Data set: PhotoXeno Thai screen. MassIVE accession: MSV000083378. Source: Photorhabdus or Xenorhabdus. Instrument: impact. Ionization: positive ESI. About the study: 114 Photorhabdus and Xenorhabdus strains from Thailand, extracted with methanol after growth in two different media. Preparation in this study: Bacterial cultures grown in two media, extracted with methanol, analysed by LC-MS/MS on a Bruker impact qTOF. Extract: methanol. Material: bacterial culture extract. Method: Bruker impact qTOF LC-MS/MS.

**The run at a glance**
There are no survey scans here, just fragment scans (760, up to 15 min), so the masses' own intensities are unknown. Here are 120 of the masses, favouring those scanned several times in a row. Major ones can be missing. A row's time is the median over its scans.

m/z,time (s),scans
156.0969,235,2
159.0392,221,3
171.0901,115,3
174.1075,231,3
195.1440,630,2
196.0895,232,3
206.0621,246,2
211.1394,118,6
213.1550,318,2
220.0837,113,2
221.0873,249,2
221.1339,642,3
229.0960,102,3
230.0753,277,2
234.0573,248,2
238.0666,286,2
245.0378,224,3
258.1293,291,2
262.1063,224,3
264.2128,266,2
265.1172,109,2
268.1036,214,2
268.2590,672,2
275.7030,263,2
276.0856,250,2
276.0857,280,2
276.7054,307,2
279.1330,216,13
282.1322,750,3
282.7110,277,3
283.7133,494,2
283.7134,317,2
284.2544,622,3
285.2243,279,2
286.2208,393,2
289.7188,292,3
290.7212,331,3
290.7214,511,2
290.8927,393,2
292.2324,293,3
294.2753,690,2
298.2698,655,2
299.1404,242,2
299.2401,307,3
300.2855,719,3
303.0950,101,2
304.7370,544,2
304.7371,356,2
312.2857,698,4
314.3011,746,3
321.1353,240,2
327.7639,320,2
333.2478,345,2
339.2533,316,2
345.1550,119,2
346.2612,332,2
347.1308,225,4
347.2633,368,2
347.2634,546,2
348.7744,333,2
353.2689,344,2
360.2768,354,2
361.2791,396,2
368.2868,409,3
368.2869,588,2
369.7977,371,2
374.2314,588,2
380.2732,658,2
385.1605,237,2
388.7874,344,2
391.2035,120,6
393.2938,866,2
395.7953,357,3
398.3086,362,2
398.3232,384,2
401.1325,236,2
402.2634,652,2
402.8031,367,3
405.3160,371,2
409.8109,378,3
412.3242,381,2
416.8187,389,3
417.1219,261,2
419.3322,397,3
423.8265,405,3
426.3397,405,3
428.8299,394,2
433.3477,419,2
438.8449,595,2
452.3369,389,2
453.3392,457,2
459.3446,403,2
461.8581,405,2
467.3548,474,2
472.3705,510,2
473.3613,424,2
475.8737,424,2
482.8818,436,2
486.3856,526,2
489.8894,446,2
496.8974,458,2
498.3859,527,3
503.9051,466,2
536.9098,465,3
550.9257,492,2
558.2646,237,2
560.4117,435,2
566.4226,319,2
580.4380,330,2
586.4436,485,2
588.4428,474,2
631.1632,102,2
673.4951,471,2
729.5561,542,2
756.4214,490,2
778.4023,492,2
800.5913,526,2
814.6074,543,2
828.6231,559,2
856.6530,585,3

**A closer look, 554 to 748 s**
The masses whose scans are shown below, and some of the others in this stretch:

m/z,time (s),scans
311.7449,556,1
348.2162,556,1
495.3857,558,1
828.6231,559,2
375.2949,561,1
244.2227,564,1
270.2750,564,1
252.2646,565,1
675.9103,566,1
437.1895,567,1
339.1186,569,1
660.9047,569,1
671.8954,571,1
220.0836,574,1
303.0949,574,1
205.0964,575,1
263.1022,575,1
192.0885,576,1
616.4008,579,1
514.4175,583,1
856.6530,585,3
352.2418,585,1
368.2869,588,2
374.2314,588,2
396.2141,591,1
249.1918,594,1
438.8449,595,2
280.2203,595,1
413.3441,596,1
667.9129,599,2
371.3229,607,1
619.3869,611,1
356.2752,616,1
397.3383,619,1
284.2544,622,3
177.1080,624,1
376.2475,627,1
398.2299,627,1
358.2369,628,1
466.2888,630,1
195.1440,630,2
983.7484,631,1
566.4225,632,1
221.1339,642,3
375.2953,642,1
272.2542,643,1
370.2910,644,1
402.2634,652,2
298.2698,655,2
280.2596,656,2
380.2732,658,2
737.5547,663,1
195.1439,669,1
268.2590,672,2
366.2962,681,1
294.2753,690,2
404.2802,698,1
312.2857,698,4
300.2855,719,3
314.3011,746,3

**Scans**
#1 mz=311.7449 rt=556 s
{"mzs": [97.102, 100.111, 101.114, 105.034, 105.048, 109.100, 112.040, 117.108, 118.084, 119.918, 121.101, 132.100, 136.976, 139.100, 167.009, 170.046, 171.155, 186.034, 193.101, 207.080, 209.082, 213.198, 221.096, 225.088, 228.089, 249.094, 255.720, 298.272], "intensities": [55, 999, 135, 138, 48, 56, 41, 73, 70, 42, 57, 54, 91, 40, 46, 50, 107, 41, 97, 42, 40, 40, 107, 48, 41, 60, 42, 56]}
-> By mass alone: 100.111 C6H14N+, 97.102 C7H13+.

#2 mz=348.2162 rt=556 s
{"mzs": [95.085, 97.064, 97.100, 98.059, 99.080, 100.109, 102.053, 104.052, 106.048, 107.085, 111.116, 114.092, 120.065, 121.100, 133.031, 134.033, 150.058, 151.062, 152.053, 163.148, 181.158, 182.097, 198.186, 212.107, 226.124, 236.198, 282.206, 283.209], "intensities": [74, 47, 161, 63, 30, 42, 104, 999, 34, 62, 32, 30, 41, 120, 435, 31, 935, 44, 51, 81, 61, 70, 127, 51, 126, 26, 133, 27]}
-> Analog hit: 3-hydroxydecanoyl methionine | CCCCCCCC(O)CC(=O)NC(CCSC)C(=O)O | [M+H]+ | delta +28.0313 | +C2H4. So [M+H]+ of C17H33NO4S. Suggests C2H4 more (chain two carbons longer, or two methyls). The link is tentative.
Assigned peaks:
  95.085 C7H11+
  97.064 C6H9O+
  97.100 C7H13+
  98.059 C5H8NO+
  99.080 C6H11O+
  102.053 C4H8NO2+
  104.052 C4H10NS+
  107.085 C8H11+
  111.116 C8H15+
  121.100 C9H13+
  133.031 C5H9O2S+
  150.058 C5H12NO2S+
  163.148 C12H19+
  181.158 C12H21O+
  198.186 C12H24NO+
  236.198 C15H26NO+
  282.206 C16H28NO3+

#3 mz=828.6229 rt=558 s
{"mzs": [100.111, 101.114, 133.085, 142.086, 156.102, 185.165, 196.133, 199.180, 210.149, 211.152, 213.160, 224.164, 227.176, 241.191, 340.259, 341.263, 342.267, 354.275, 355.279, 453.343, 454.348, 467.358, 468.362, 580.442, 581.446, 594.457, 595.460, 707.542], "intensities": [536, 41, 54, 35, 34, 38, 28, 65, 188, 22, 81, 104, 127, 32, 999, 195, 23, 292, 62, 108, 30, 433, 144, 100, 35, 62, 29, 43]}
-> Ion formula probably C46H82N7O6+.
Assigned peaks:
  100.111 C6H14N+
  199.180 C11H23N2O+
  210.149 C12H20NO2+
  213.160 C11H21N2O2+
  224.164 C13H22NO2+

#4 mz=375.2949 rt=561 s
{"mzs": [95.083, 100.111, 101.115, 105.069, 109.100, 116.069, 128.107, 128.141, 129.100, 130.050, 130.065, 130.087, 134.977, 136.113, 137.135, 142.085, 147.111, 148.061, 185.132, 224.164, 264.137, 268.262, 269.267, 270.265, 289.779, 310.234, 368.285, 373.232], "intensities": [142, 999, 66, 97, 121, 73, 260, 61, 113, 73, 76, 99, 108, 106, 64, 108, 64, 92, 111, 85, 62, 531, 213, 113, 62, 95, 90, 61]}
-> By mass alone: 136.113 C9H14N+, 130.087 C6H12NO2+, 128.141 C8H18N+, 116.069 C5H10NO2+, 100.111 C6H14N+. Candidate ion formulas, none certain: C23H39N2O2+, score 0.11.

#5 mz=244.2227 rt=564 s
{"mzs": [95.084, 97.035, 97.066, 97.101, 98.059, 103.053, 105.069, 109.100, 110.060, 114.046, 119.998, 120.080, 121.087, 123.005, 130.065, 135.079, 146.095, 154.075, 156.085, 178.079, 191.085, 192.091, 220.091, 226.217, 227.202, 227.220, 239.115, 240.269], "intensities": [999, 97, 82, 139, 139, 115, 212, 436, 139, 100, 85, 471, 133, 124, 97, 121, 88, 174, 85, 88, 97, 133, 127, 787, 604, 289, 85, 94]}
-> Candidate ion formulas, none certain: C14H30NO2+, score 0.24.

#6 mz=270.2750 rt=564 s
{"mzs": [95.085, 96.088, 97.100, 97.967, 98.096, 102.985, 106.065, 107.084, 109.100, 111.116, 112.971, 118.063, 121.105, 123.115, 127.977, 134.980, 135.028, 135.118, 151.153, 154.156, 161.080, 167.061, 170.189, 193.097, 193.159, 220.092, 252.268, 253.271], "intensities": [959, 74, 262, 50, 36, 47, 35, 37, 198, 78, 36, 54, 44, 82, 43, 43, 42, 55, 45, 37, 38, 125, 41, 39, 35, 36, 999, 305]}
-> Ion formula probably C17H36NO+. This scan alone may not settle the call.
Assigned peaks:
  95.085 C7H11+
  97.100 C7H13+
  109.100 C8H13+
  111.116 C8H15+
  123.115 C9H15+
  135.118 C10H15+
  170.189 C11H24N+
  252.268 C17H34N+ (H2O lost)

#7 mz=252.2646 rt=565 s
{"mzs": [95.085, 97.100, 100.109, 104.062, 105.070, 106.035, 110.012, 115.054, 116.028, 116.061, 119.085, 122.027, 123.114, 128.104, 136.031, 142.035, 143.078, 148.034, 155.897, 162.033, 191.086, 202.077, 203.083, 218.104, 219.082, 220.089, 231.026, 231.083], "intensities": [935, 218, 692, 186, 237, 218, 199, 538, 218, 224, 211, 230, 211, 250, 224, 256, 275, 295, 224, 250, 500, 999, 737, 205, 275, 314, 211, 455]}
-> Ion formula probably C17H34N+. This scan alone may not settle the call. Much of the strong signal is not assigned to this ion.

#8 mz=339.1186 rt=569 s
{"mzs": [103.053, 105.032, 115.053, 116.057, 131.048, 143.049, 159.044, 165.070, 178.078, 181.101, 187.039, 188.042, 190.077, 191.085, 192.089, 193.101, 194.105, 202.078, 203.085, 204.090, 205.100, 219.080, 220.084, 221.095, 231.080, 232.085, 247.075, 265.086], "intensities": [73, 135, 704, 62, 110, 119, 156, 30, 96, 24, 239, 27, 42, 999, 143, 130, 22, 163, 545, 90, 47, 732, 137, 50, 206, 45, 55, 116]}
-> C20H19O5+; most likely C20H18O5 as [M+H]+. No structure assigned.
Assigned peaks:
  103.053 C8H7+
  105.032 C7H5O+
  115.053 C9H7+
  131.048 C9H7O+
  143.049 C10H7O+
  159.044 C10H7O2+
  187.039 C11H7O3+
  191.085 C15H11+
  193.101 C15H13+
  203.085 C16H11+
  205.100 C16H13+
  219.080 C16H11O+
  221.095 C16H13O+
  231.080 C17H11O+
  247.075 C17H11O2+ (C3H8O3 lost)
  265.086 C17H13O3+ (C3H6O2 lost)

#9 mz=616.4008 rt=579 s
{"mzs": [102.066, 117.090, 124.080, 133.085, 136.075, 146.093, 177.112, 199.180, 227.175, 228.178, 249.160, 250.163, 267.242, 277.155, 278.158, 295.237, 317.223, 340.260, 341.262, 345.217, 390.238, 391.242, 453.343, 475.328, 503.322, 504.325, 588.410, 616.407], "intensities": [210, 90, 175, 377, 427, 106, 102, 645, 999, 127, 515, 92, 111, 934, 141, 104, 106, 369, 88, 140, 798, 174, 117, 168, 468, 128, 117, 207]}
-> C33H54N5O6+; most likely C33H53N5O6 as [M+H]+. No structure assigned. Likely class: Carboxylic acids and derivatives.
Assigned peaks:
  102.066 C3H8N3O+
  117.090 C6H13O2+
  136.075 C8H10NO+
  199.180 C11H23N2O+
  267.242 C16H31N2O+
  345.217 C20H29N2O3+
  390.238 C21H32N3O4+
  588.410 C32H54N5O5+ (CO lost)
  616.407 C33H54N5O6+ precursor

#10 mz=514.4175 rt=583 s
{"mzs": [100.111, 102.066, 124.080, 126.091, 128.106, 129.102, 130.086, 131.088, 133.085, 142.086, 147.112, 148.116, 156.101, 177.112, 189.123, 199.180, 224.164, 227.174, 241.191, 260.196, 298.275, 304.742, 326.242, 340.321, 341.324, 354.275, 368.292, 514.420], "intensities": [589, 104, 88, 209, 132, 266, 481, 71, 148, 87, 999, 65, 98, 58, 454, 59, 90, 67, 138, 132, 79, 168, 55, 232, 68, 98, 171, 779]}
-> C28H56N3O5+; most likely C28H55N3O5 as [M+H]+. No structure assigned.
Candidates for C28H55N3O5 [M+H]+, with the chance of each:
  CCCCCCCCCCCCCC(O)CC(=O)NC(C(=O)NC(CCCCN)C(=O)O)C(C)CC (in silico) 0.10
  CCCCCCCCCCCCCC(O)CC(=O)NC(CC(C)C)C(=O)NC(CCCCN)C(=O)O (in silico) 0.04
  other 0.86
Assigned peaks:
  100.111 C6H14N+
  102.066 C3H8N3O+
  126.091 C7H12NO+
  128.106 C7H14NO+
  129.102 C6H13N2O+
  130.086 C6H12NO2+
  142.086 C7H12NO2+
  147.112 C6H15N2O2+
  156.101 C8H14NO2+
  189.123 C8H17N2O3+
  199.180 C11H23N2O+
  224.164 C13H22NO2+
  227.174 C12H23N2O2+
  298.275 C18H36NO2+
  326.242 C17H32N3O3+
  340.321 C21H42NO2+
  354.275 C19H36N3O3+
  514.420 C28H56N3O5+ precursor

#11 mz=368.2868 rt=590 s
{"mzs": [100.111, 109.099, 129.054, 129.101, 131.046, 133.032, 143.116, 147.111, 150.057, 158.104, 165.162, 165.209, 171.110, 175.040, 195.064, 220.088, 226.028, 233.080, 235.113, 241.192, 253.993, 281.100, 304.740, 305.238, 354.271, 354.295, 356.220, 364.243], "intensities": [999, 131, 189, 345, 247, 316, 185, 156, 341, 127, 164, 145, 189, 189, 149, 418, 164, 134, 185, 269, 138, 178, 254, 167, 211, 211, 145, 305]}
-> Mass differences fit C8H13NO5 to 165.209. By mass alone: 100.111 C6H14N+.

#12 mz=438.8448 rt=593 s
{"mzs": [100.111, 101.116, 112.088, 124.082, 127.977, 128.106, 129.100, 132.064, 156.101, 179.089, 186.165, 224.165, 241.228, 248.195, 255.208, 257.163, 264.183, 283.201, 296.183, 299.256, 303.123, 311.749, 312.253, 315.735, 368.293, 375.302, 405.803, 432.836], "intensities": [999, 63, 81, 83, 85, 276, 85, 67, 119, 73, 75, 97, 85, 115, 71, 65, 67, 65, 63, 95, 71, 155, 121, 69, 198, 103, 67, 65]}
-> By mass alone: 132.064 C5H10NO3+, 100.111 C6H14N+.

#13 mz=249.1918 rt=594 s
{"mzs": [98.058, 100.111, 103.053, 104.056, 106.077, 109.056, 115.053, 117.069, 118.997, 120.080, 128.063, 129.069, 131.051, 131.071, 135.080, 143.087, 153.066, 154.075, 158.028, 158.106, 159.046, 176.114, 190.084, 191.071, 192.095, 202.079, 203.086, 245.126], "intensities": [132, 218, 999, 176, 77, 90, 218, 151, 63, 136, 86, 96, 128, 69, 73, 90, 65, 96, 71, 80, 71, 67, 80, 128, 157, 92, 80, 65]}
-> By mass alone: 100.111 C6H14N+. Candidate ion formulas, none certain: C15H25N2O+, score 0.38.

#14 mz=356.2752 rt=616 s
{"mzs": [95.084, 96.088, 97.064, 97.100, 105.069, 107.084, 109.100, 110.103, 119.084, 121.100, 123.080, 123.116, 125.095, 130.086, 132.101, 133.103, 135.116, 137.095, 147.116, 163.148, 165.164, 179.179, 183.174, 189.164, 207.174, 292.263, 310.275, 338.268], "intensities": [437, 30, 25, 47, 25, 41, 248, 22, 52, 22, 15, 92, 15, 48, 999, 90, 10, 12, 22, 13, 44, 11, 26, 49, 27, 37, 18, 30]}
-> C20H38NO4+; most likely C20H37NO4 as [M+H]+. No structure assigned. Likely class: Carboxylic acids and derivatives.
Assigned peaks:
  95.084 C7H11+
  97.100 C7H13+
  107.084 C8H11+
  109.100 C8H13+
  119.084 C9H11+
  123.116 C9H15+
  130.086 C6H12NO2+
  132.101 C6H14NO2+
  165.164 C12H21+
  189.164 C14H21+

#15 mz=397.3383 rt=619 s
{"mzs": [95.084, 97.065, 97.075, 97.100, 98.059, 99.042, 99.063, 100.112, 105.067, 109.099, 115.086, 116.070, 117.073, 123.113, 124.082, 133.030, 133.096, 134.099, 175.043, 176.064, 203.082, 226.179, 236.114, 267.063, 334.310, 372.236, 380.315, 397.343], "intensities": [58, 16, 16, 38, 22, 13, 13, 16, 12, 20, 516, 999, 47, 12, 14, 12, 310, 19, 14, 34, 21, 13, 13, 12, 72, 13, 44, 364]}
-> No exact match. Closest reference: FA 19:2 amide of ornithine ([M+H]+ 409.3425), shifted by -12.0000 (-C). So [M+H]+ of C23H44N2O3.
Assigned peaks:
  95.084 C7H11+
  97.075 C5H9N2+
  97.100 C7H13+
  98.059 C5H8NO+
  105.067 C8H9+
  109.099 C8H13+
  115.086 C5H11N2O+
  116.070 C5H10NO2+
  133.096 C5H13N2O2+
  334.310 C22H40NO+ (CH5NO2 lost)
  380.315 C23H42NO3+ (NH3 lost)
  397.343 C23H45N2O3+ precursor

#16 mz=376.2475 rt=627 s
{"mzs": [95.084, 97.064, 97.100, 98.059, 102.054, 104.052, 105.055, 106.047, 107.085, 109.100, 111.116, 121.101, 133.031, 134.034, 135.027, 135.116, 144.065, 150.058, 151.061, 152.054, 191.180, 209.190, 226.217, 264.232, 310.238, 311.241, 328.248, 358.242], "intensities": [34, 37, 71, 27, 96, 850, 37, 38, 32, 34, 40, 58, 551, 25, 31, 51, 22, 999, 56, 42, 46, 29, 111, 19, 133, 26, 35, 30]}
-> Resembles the [M+H]+ spectrum of FA 14:1 amide of methionine (m/z 358.2410); the precursor differs by +H2O. Ion formula C19H38NO4S+. Likely change: water added: a hydrated form, or a less dehydrated ion of the same compound.
Assigned peaks:
  95.084 C7H11+
  97.064 C6H9O+
  97.100 C7H13+
  102.054 C4H8NO2+
  104.052 C4H10NS+
  106.047 C3H8NO3+
  107.085 C8H11+
  109.100 C8H13+
  111.116 C8H15+
  121.101 C9H13+
  133.031 C5H9O2S+
  135.027 C8H7S+
  135.116 C10H15+
  150.058 C5H12NO2S+
  191.180 C14H23+
  209.190 C14H25O+
  264.232 C17H30NO+
  310.238 C18H32NO3+
  328.248 C18H34NO4+ (CH4S lost)

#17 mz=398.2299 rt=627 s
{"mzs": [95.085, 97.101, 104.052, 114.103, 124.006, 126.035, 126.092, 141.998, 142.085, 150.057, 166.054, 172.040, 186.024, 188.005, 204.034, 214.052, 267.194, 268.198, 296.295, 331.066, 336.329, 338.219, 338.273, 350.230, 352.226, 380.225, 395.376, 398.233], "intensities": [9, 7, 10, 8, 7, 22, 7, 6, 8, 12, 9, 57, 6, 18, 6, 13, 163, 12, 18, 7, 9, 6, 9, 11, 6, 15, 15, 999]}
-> C19H37NNaO4S+; most likely C19H37NO4S as [M+Na]+. No structure assigned.
Candidates for C19H37NO4S [M+Na]+, with the chance of each:
  3-hydroxytetradecanoyl methionine, CCCCCCCCCCCC(O)CC(=O)NC(CCSC)C(=O)O (in silico) 0.17
  other 0.83
Assigned peaks:
  95.085 C7H11+
  97.101 C7H13+
  104.052 C4H10NS+
  124.006 C2H6NO3S+
  126.092 C7H12NO+
  142.085 C7H12NO2+
  150.057 C5H12NO2S+
  166.054 C5H12NO3S+
  350.230 C18H33NNaO4+ (CH4S lost)
  380.225 C19H35NNaO3S+ (H2O lost)
  398.233 C19H37NNaO4S+ precursor

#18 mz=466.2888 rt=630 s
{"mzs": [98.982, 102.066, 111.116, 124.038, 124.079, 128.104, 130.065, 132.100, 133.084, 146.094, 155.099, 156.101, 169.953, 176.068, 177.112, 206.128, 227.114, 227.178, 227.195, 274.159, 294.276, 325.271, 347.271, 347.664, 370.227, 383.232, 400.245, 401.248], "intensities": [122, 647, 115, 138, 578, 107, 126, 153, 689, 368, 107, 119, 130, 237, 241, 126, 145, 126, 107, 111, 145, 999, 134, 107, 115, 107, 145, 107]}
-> Lipid: LPE 17:1 (C22H44NO7P, [M+H]+).
Assigned peaks:
  98.982 H4O4P+
  111.116 C8H15+
  124.038 C6H6NO2+
  130.065 C9H8N+
  132.100 C6H14NO2+
  133.084 C6H13O3+
  146.094 C10H12N+
  156.101 C8H14NO2+
  177.112 C8H17O4+
  227.178 C17H23+
  294.276 C19H36NO+
  325.271 C20H37O3+
  347.271 C19H40O3P+
  383.232 C21H36O4P+
  400.245 C17H39NO7P+ (C5H6 lost)

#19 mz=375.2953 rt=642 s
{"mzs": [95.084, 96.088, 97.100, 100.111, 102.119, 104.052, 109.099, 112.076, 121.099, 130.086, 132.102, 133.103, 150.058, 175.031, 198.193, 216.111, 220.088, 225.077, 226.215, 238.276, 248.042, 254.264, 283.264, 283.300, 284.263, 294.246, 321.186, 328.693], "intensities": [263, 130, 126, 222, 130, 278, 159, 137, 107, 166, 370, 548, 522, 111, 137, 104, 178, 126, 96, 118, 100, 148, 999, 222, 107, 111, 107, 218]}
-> By mass alone: 100.111 C6H14N+, 97.100 C7H13+.

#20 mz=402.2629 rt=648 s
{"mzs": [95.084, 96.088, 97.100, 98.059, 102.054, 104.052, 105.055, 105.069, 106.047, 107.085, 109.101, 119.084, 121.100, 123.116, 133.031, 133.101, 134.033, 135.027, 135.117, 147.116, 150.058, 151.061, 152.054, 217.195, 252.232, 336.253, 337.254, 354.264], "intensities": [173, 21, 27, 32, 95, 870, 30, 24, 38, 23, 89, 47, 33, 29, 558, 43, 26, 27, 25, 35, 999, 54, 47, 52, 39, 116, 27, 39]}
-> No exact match. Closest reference: 3-hydroxytetradecanoyl methionine, CCCCCCCCCCCC(O)CC(=O)NC(CCSC)C(=O)O ([M+H]+ 376.2516), shifted by +26.0157 (+C2H2). Ion C21H40NO4S+, neutral C21H39NO4S. Probably C2H2 more (two carbons and a double bond); the site is not known. Treat the relationship as a lead only.
Assigned peaks:
  95.084 C7H11+
  97.100 C7H13+
  98.059 C5H8NO+
  102.054 C4H8NO2+
  104.052 C4H10NS+
  107.085 C8H11+
  109.101 C8H13+
  119.084 C9H11+
  121.100 C9H13+
  123.116 C9H15+
  133.031 C5H9O2S+
  133.101 C10H13+
  135.117 C10H15+
  147.116 C11H15+
  150.058 C5H12NO2S+
  252.232 C16H30NO+
  354.264 C20H36NO4+ (CH4S lost)

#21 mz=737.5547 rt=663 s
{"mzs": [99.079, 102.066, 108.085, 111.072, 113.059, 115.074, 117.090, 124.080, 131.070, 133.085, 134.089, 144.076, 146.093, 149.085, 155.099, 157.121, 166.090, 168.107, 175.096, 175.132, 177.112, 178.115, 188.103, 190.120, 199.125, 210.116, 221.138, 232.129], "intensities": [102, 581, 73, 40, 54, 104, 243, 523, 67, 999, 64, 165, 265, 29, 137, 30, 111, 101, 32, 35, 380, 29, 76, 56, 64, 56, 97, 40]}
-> Ion formula probably C40H78N2NaO8+. Another ion of the same compound would help confirm this.
Assigned peaks:
  99.079 C6H11O+
  113.059 C6H9O2+
  115.074 C6H11O2+
  117.090 C6H13O2+
  131.070 C6H11O3+
  144.076 C8H11NNa+
  146.093 C8H13NNa+
  188.103 C10H15NNaO+

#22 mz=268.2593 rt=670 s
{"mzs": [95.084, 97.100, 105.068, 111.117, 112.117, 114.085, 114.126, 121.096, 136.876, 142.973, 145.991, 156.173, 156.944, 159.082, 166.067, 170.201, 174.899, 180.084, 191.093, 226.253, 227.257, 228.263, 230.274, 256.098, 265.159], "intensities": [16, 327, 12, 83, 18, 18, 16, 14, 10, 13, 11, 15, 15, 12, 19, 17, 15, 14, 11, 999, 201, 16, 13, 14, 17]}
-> The ion is C17H34NO+.
Candidates for C17H33NO [M+H]+, with the chance of each:
  CCCCC=CCCCCCCCCCNC(C)=O (in silico) 0.17
  other 0.83
Assigned peaks:
  97.100 C7H13+
  111.117 C8H15+
  226.253 C15H32N+ (C2H2O lost)

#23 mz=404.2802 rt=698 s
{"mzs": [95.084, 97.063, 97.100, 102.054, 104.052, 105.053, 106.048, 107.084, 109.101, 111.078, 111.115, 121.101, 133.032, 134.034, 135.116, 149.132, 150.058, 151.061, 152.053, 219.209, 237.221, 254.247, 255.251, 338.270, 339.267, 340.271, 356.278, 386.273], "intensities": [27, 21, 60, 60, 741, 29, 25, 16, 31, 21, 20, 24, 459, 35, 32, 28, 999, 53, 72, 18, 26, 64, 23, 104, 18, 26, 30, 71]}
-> C21H42NO4S+; most likely C21H41NO4S as [M+H]+. No structure assigned. Likely class: Carboxylic acids and derivatives.
Assigned peaks:
  97.100 C7H13+
  102.054 C4H8NO2+
  104.052 C4H10NS+
  133.032 C5H9O2S+
  150.058 C5H12NO2S+
  152.053 C8H10NS+
  254.247 C16H32NO+
  338.270 C20H36NO3+
  386.273 C21H40NO3S+ (H2O lost)

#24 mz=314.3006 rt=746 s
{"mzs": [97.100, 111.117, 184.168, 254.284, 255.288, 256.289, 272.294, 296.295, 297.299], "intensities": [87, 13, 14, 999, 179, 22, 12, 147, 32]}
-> C19H40NO2+; most likely C19H39NO2 as [M+H]+. No structure assigned.
Candidates for C19H39NO2 [M+H]+, with the chance of each:
  CCCCCCCCCCCCCCC(O)C(C)NC(C)=O (in silico) 0.10
  other 0.90
Assigned peaks:
  97.100 C7H13+
  254.284 C17H36N+ (C2H4O2 lost)
  296.295 C19H38NO+ (H2O lost)

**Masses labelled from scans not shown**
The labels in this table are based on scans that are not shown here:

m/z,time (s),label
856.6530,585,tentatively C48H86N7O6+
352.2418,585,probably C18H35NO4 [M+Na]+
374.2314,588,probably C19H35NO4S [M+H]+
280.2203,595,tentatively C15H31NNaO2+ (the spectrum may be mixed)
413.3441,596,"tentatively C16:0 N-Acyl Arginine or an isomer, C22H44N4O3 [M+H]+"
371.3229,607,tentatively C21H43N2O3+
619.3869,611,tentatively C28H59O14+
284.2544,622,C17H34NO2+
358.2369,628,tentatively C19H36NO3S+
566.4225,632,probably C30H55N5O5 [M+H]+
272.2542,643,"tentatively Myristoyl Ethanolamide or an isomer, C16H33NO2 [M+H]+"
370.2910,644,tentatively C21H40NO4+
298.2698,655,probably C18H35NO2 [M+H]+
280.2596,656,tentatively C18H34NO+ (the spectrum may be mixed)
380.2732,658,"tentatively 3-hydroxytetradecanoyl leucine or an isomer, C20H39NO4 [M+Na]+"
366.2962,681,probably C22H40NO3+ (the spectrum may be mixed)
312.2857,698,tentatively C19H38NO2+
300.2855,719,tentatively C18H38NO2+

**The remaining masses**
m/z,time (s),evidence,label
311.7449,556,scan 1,unassigned
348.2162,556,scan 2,probably C17H33NO4S [M+H]+
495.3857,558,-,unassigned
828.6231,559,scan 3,tentatively C46H82N7O6+
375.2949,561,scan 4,unassigned
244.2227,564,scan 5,unassigned
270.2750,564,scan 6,tentatively C17H36NO+
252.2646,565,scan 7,tentatively C17H34N+ (the spectrum may be mixed)
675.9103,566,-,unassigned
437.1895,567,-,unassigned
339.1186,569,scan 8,probably C20H18O5 [M+H]+
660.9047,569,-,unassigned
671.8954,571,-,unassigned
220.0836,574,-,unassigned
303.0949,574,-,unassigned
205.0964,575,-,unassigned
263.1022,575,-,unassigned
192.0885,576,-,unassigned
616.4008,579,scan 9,probably C33H53N5O6 [M+H]+
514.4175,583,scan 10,probably C28H55N3O5 [M+H]+
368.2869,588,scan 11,unassigned
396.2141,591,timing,probably [M+Na]+ of the molecule that gives 374.2314 (C19H35NO4S)
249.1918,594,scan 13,unassigned
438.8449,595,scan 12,unassigned
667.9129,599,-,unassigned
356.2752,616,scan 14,probably C20H37NO4 [M+H]+
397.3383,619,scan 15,probably C23H44N2O3 [M+H]+
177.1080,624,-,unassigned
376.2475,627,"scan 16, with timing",probably [M+H]+ of the molecule that gives 398.2299 (C19H37NO4S)
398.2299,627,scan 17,probably C19H37NO4S [M+Na]+
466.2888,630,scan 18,"LPE 17:1, C22H44NO7P [M+H]+"
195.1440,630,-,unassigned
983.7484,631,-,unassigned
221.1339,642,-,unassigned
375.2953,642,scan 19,unassigned
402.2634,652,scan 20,probably C21H39NO4S [M+H]+
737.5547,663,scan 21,tentatively C40H78N2NaO8+
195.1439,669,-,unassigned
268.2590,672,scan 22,C17H34NO+
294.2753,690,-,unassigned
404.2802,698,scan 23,probably C21H41NO4S [M+H]+
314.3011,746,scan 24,probably C19H39NO2 [M+H]+

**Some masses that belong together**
- At 588 s, 2 masses probably come from one molecule, C19H35NO4S: 374.2314 [M+H]+ and 396.2141 [M+Na]+.
- At 627 s, 2 masses probably come from one molecule, C19H37NO4S: 398.2299 [M+Na]+ and 376.2475 [M+H]+.